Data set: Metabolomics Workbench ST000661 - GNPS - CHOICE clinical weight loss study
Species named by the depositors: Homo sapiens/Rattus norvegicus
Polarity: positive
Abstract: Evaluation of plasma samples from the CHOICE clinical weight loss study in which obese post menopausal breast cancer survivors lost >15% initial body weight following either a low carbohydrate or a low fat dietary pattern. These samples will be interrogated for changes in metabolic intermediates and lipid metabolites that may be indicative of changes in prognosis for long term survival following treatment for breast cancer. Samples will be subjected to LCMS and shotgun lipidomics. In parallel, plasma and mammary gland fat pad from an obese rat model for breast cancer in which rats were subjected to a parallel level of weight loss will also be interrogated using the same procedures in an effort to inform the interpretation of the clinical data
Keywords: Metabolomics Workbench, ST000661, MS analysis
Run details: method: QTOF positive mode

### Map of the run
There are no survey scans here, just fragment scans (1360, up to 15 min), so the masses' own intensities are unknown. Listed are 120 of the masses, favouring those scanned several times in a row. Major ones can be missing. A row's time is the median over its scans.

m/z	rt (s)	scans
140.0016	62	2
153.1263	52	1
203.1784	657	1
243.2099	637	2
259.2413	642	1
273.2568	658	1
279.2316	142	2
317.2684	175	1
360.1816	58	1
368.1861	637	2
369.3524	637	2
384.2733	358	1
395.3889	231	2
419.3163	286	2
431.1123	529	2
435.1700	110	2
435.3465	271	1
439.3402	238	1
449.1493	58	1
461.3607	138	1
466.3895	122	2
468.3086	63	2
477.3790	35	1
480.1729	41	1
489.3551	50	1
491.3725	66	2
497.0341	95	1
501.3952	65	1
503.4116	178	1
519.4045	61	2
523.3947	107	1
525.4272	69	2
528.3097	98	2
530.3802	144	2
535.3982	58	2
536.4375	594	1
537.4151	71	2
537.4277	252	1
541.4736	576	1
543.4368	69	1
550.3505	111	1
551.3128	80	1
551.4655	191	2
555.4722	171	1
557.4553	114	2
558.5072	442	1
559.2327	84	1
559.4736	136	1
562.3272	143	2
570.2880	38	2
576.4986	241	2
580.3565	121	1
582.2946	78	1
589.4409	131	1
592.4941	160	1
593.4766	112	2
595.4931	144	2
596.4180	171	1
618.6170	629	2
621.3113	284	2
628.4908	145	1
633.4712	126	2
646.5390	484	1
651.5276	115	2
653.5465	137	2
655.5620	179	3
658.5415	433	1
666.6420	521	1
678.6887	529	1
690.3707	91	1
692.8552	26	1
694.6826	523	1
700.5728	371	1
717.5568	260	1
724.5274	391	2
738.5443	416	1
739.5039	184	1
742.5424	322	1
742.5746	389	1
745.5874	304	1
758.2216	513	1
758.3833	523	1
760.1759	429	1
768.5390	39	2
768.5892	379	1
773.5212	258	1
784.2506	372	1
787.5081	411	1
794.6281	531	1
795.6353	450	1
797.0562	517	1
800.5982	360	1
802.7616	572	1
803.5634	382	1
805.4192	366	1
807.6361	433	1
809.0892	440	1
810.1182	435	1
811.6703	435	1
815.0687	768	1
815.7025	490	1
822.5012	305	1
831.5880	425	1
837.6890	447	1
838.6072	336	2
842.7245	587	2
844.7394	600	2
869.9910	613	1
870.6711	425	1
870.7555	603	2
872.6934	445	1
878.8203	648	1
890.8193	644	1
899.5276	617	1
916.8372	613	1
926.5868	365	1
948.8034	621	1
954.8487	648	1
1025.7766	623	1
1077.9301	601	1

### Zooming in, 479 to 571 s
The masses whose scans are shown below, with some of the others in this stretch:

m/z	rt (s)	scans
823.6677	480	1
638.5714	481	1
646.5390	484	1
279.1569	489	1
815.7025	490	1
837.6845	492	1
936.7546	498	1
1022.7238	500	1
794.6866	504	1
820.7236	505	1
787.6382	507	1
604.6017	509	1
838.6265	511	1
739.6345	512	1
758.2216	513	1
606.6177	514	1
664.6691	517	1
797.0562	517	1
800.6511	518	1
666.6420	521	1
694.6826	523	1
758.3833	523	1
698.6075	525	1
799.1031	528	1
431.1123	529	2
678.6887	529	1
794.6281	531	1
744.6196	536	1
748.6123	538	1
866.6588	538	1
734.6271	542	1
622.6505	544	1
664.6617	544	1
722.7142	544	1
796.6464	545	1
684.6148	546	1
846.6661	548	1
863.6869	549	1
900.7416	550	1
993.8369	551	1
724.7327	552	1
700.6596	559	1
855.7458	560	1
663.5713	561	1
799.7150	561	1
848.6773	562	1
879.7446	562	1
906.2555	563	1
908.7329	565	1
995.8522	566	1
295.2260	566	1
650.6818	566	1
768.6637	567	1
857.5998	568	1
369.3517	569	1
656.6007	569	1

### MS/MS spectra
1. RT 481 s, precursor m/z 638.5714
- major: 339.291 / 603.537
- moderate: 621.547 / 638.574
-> Ion C39H76NO5+, likely [M+NH4]+ of C39H72O5; structure open. Class: Glycerolipids.
Assigned peaks:
- 638.574 = C39H76NO5+ (precursor)
- 621.547 = C39H73O5+ loss of NH3
- 603.537 = C39H71O4+ loss of H2O + NH3
- 339.291 = C21H39O3+

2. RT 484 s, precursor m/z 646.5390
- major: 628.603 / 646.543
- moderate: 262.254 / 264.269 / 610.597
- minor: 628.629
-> The ion is C38H73NNaO5+. This ion alone may not settle the call.

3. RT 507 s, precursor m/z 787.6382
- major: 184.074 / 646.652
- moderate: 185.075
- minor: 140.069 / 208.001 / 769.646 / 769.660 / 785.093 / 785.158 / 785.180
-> Tentative composition C44H88N2O7P+.
Assigned peaks:
- 646.652 = C43H84NO2+
- 208.001 = C5H7NO6P+
- 184.074 = C5H15NO4P+

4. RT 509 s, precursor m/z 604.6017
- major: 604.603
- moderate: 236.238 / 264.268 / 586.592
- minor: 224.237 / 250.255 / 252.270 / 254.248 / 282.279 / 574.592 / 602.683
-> The ion is C40H78NO2+.
Assigned peaks:
- 604.603 = C40H78NO2+ (precursor)
- 586.592 = C40H76NO+ loss of H2O
- 574.592 = C39H76NO+ loss of CH2O
- 282.279 = C18H36NO+
- 254.248 = C16H32NO+
- 252.270 = C17H34N+
- 236.238 = C16H30N+

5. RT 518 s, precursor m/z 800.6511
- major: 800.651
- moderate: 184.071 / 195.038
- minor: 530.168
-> Tentative composition C46H91NO7P+.

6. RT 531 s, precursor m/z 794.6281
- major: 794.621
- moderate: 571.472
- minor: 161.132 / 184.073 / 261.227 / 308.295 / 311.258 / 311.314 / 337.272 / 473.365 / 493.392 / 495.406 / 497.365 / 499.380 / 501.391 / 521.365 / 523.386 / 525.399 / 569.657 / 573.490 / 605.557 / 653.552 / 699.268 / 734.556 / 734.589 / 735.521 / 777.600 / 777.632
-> Mass differences fit NH3 to 777.600. Fragments with one fitting formula: 161.132 C12H17+.

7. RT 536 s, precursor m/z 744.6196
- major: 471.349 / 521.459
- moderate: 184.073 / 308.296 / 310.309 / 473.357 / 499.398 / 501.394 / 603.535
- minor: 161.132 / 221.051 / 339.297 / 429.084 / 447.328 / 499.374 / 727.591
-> Tentative composition C46H82NO6+.
Assigned peaks:
- 727.591 = C46H79O6+ loss of NH3
- 603.535 = C39H71O4+
- 521.459 = C33H61O4+
- 501.394 = C32H53O4+
- 471.349 = C30H47O4+
- 308.296 = C20H38NO+

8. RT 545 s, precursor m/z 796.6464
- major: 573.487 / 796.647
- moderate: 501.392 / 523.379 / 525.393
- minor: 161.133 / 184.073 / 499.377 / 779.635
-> Tentative composition C50H86NO6+.
Assigned peaks:
- 796.647 = C50H86NO6+ (precursor)
- 573.487 = C37H65O4+
- 525.393 = C34H53O4+
- 523.379 = C34H51O4+
- 161.133 = C12H17+

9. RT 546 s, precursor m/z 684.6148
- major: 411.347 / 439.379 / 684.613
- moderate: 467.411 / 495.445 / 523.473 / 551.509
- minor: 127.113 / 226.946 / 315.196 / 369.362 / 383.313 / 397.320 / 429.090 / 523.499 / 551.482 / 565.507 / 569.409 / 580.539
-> The ion is C41H82NO6+.
Assigned peaks:
- 684.613 = C41H82NO6+ (precursor)
- 551.509 = C38H65NO+•
- 523.473 = C33H63O4+
- 467.411 = C29H55O4+
- 439.379 = C27H51O4+
- 411.347 = C25H47O4+

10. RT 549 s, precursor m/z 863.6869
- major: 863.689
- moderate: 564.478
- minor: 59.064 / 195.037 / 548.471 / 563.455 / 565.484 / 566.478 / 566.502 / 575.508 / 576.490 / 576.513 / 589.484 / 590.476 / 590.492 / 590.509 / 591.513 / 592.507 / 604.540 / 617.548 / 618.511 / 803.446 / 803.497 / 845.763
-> Tentative composition C54H91N2O6+. This ion alone may not settle the call.
Assigned peaks:
- 863.689 = C54H91N2O6+ (precursor)
- 618.511 = C38H68NO5+
- 617.548 = C35H73N2O6+
- 592.507 = C37H68O5+•
- 590.509 = C41H66O2+•
- 590.492 = C37H66O5+•
- 589.484 = C37H65O5+
- 576.513 = C37H68O4+•
- 566.478 = C34H64NO5+
- 565.484 = C35H65O5+
- 564.478 = C38H62NO2+
- 563.455 = C34H61NO5+•

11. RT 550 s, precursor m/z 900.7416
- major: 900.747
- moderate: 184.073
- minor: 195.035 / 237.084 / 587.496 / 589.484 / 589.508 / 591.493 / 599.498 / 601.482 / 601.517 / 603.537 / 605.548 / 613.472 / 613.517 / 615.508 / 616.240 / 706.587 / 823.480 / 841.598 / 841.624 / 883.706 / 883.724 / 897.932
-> Level 3: PC 44:1 | C52H102NO8P | [M+H]+. Sum composition; the individual chains are not resolved.
Assigned peaks:
- 900.747 = C52H103NO8P+ (precursor)
- 603.537 = C39H71O4+
- 184.073 = C5H15NO4P+

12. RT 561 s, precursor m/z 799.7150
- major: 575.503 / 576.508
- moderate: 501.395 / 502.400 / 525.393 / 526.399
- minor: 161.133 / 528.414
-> Tentative composition C50H96NaO5+. This ion alone may not settle the call.
Assigned peaks:
- 501.395 = C30H54NaO4+
- 161.133 = C12H17+

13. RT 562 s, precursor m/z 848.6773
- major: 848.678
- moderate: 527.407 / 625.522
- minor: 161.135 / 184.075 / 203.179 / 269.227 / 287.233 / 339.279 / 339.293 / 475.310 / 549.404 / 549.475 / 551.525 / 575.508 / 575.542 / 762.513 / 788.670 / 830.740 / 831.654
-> Tentative composition C52H91NNaO6+. This ion alone may not settle the call.
Assigned peaks:
- 848.678 = C52H91NNaO6+ (precursor)
- 831.654 = C52H88NaO6+ loss of NH3
- 625.522 = C41H69O4+
- 527.407 = C32H56NaO4+
- 269.227 = C20H29+
- 203.179 = C15H23+

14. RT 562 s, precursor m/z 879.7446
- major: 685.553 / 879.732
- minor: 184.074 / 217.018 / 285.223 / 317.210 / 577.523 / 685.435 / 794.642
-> Tentative composition C57H99O6+. This ion alone may not settle the call.

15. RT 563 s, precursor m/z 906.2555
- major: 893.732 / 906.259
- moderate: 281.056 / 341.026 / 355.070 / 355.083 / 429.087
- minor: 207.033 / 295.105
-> Reads as siloxane background ion. A better scan would help confirm this.

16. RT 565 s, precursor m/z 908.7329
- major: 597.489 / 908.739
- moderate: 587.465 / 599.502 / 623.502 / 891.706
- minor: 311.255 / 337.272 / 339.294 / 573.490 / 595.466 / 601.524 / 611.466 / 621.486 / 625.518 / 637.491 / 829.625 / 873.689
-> Ion C57H98NO7+, likely [M+NH4]+ of C57H94O7; structure open.
Assigned peaks:
- 908.739 = C57H98NO7+ (precursor)
- 891.706 = C57H95O7+ loss of NH3
- 625.518 = C41H69O4+
- 611.466 = C39H63O5+
- 601.524 = C42H67NO+•
- 599.502 = C39H67O4+
- 597.489 = C39H65O4+
- 573.490 = C37H65O4+

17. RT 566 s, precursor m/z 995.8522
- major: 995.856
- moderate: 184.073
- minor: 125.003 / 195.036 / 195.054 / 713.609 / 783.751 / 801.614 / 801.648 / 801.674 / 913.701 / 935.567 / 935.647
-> Tentatively CCCCCCCCC=CCCCCCCCCCCCC(=O)NC(COP(=O)(O)OCC[N+](C)(C)C)C(C=CCCCCCCCCCCCCC)OC(=O)CCCCCCCCCCCCC or a related isomer (C59H116N2O7P, [M]+).
Assigned peaks:
- 995.856 = C59H116N2O7P+ (precursor)
- 801.648 = C45H90N2O7P+
- 195.054 = C5H12N2O4P+

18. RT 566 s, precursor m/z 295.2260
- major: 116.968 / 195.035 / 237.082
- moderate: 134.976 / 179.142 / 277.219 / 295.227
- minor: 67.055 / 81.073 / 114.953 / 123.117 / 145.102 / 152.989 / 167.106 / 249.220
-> Tentative composition C18H31O3+. This spectrum alone may not be enough to confirm it. Some main peaks are unassigned, so the spectrum may be mixed.

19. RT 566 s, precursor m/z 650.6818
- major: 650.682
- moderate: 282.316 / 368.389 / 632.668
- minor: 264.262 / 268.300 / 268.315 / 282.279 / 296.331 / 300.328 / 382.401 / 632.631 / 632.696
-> Ion C43H88NO2+, likely [M+H]+ of C43H87NO2; structure open.
Chance of each structure for C43H87NO2 [M+H]+:
- CCCCCCCCCCCCCCCCCCCCCCCC(=O)NC(CC)C(O)CCCCCCCCCCCCCCC (in silico) (8%)
- CCCCCCCCCCCCCCCCCCCCCCCC(=O)NC(C)C(O)CCCCCCCCCCCCCCCC (in silico) (7%)
- something else (85%)
Assigned peaks:
- 650.682 = C43H88NO2+ (precursor)
- 368.389 = C24H50NO+
- 300.328 = C19H42NO+
- 296.331 = C20H42N+
- 282.316 = C19H40N+
- 282.279 = C18H36NO+
- 268.300 = C18H38N+

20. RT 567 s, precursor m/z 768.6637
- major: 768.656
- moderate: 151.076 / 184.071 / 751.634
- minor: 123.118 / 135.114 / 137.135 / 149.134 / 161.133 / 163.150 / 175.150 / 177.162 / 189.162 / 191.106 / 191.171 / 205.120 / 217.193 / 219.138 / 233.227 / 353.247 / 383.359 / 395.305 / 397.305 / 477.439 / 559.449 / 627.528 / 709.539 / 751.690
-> Fragments with one fitting formula: 161.133 C12H17+, 149.134 C11H17+.

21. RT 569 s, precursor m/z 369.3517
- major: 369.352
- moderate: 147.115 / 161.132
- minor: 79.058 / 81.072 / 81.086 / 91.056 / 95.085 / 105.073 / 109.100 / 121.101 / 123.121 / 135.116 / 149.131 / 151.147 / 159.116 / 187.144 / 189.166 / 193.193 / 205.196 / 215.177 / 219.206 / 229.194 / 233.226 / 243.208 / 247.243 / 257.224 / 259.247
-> The ion is C27H45+.

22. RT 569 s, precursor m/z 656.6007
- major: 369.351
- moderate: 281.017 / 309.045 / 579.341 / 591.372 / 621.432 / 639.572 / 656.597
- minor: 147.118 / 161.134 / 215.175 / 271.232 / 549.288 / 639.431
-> Formula candidates: C43H78NO3+ 0.25.

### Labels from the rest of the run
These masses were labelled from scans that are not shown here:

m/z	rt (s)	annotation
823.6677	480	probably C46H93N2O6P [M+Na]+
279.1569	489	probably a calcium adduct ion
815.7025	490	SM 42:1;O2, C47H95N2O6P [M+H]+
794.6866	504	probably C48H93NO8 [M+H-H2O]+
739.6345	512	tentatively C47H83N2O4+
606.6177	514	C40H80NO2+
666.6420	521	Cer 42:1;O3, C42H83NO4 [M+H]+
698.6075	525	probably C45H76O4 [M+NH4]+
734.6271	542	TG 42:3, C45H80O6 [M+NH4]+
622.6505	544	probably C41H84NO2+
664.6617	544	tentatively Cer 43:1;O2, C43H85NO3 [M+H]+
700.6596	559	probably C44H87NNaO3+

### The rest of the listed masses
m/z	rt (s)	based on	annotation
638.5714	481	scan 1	probably C39H72O5 [M+NH4]+
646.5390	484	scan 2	probably C38H73NNaO5+
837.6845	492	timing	probably [M+Na]+ of the molecule that gives 815.7025 (SM 42:1;O2)
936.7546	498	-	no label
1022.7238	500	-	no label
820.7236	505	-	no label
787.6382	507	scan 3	tentatively C44H88N2O7P+
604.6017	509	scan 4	C40H78NO2+
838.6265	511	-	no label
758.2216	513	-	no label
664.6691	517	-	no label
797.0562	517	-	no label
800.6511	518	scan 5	tentatively C46H91NO7P+
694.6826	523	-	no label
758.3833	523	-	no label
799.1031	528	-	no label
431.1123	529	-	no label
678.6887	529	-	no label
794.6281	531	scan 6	no label
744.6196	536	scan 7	tentatively C46H82NO6+
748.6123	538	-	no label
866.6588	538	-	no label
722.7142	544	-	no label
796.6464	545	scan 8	tentatively C50H86NO6+
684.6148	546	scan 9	C41H82NO6+
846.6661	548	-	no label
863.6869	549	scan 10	tentatively C54H91N2O6+
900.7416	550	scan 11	PC 44:1, C52H102NO8P [M+H]+
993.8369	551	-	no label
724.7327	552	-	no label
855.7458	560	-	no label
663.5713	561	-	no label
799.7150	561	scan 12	tentatively C50H96NaO5+
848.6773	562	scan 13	tentatively C52H91NNaO6+
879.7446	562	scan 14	tentatively C57H99O6+
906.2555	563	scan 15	probably a siloxane background ion
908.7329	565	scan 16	probably C57H94O7 [M+NH4]+
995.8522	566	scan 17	tentatively CCCCCCCCC=CCCCCCCCCCCCC(=O)NC(COP(=O)(O)OCC[N+](C)(C)C)C(C=CCCCCCCCCCCCCC)OC(=O)CCCCCCCCCCCCC or an isomer, C59H116N2O7P [M]+
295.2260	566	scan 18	tentatively C18H31O3+ (the spectrum may be mixed)
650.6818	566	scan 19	probably C43H87NO2 [M+H]+
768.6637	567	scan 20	no label
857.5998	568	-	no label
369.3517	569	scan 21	probably C27H45+
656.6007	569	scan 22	no label

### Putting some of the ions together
- At 490 s, 2 masses probably come from one molecule, SM 42:1;O2 (C47H95N2O6P): 815.7025 [M+H]+ and 837.6845 [M+Na]+.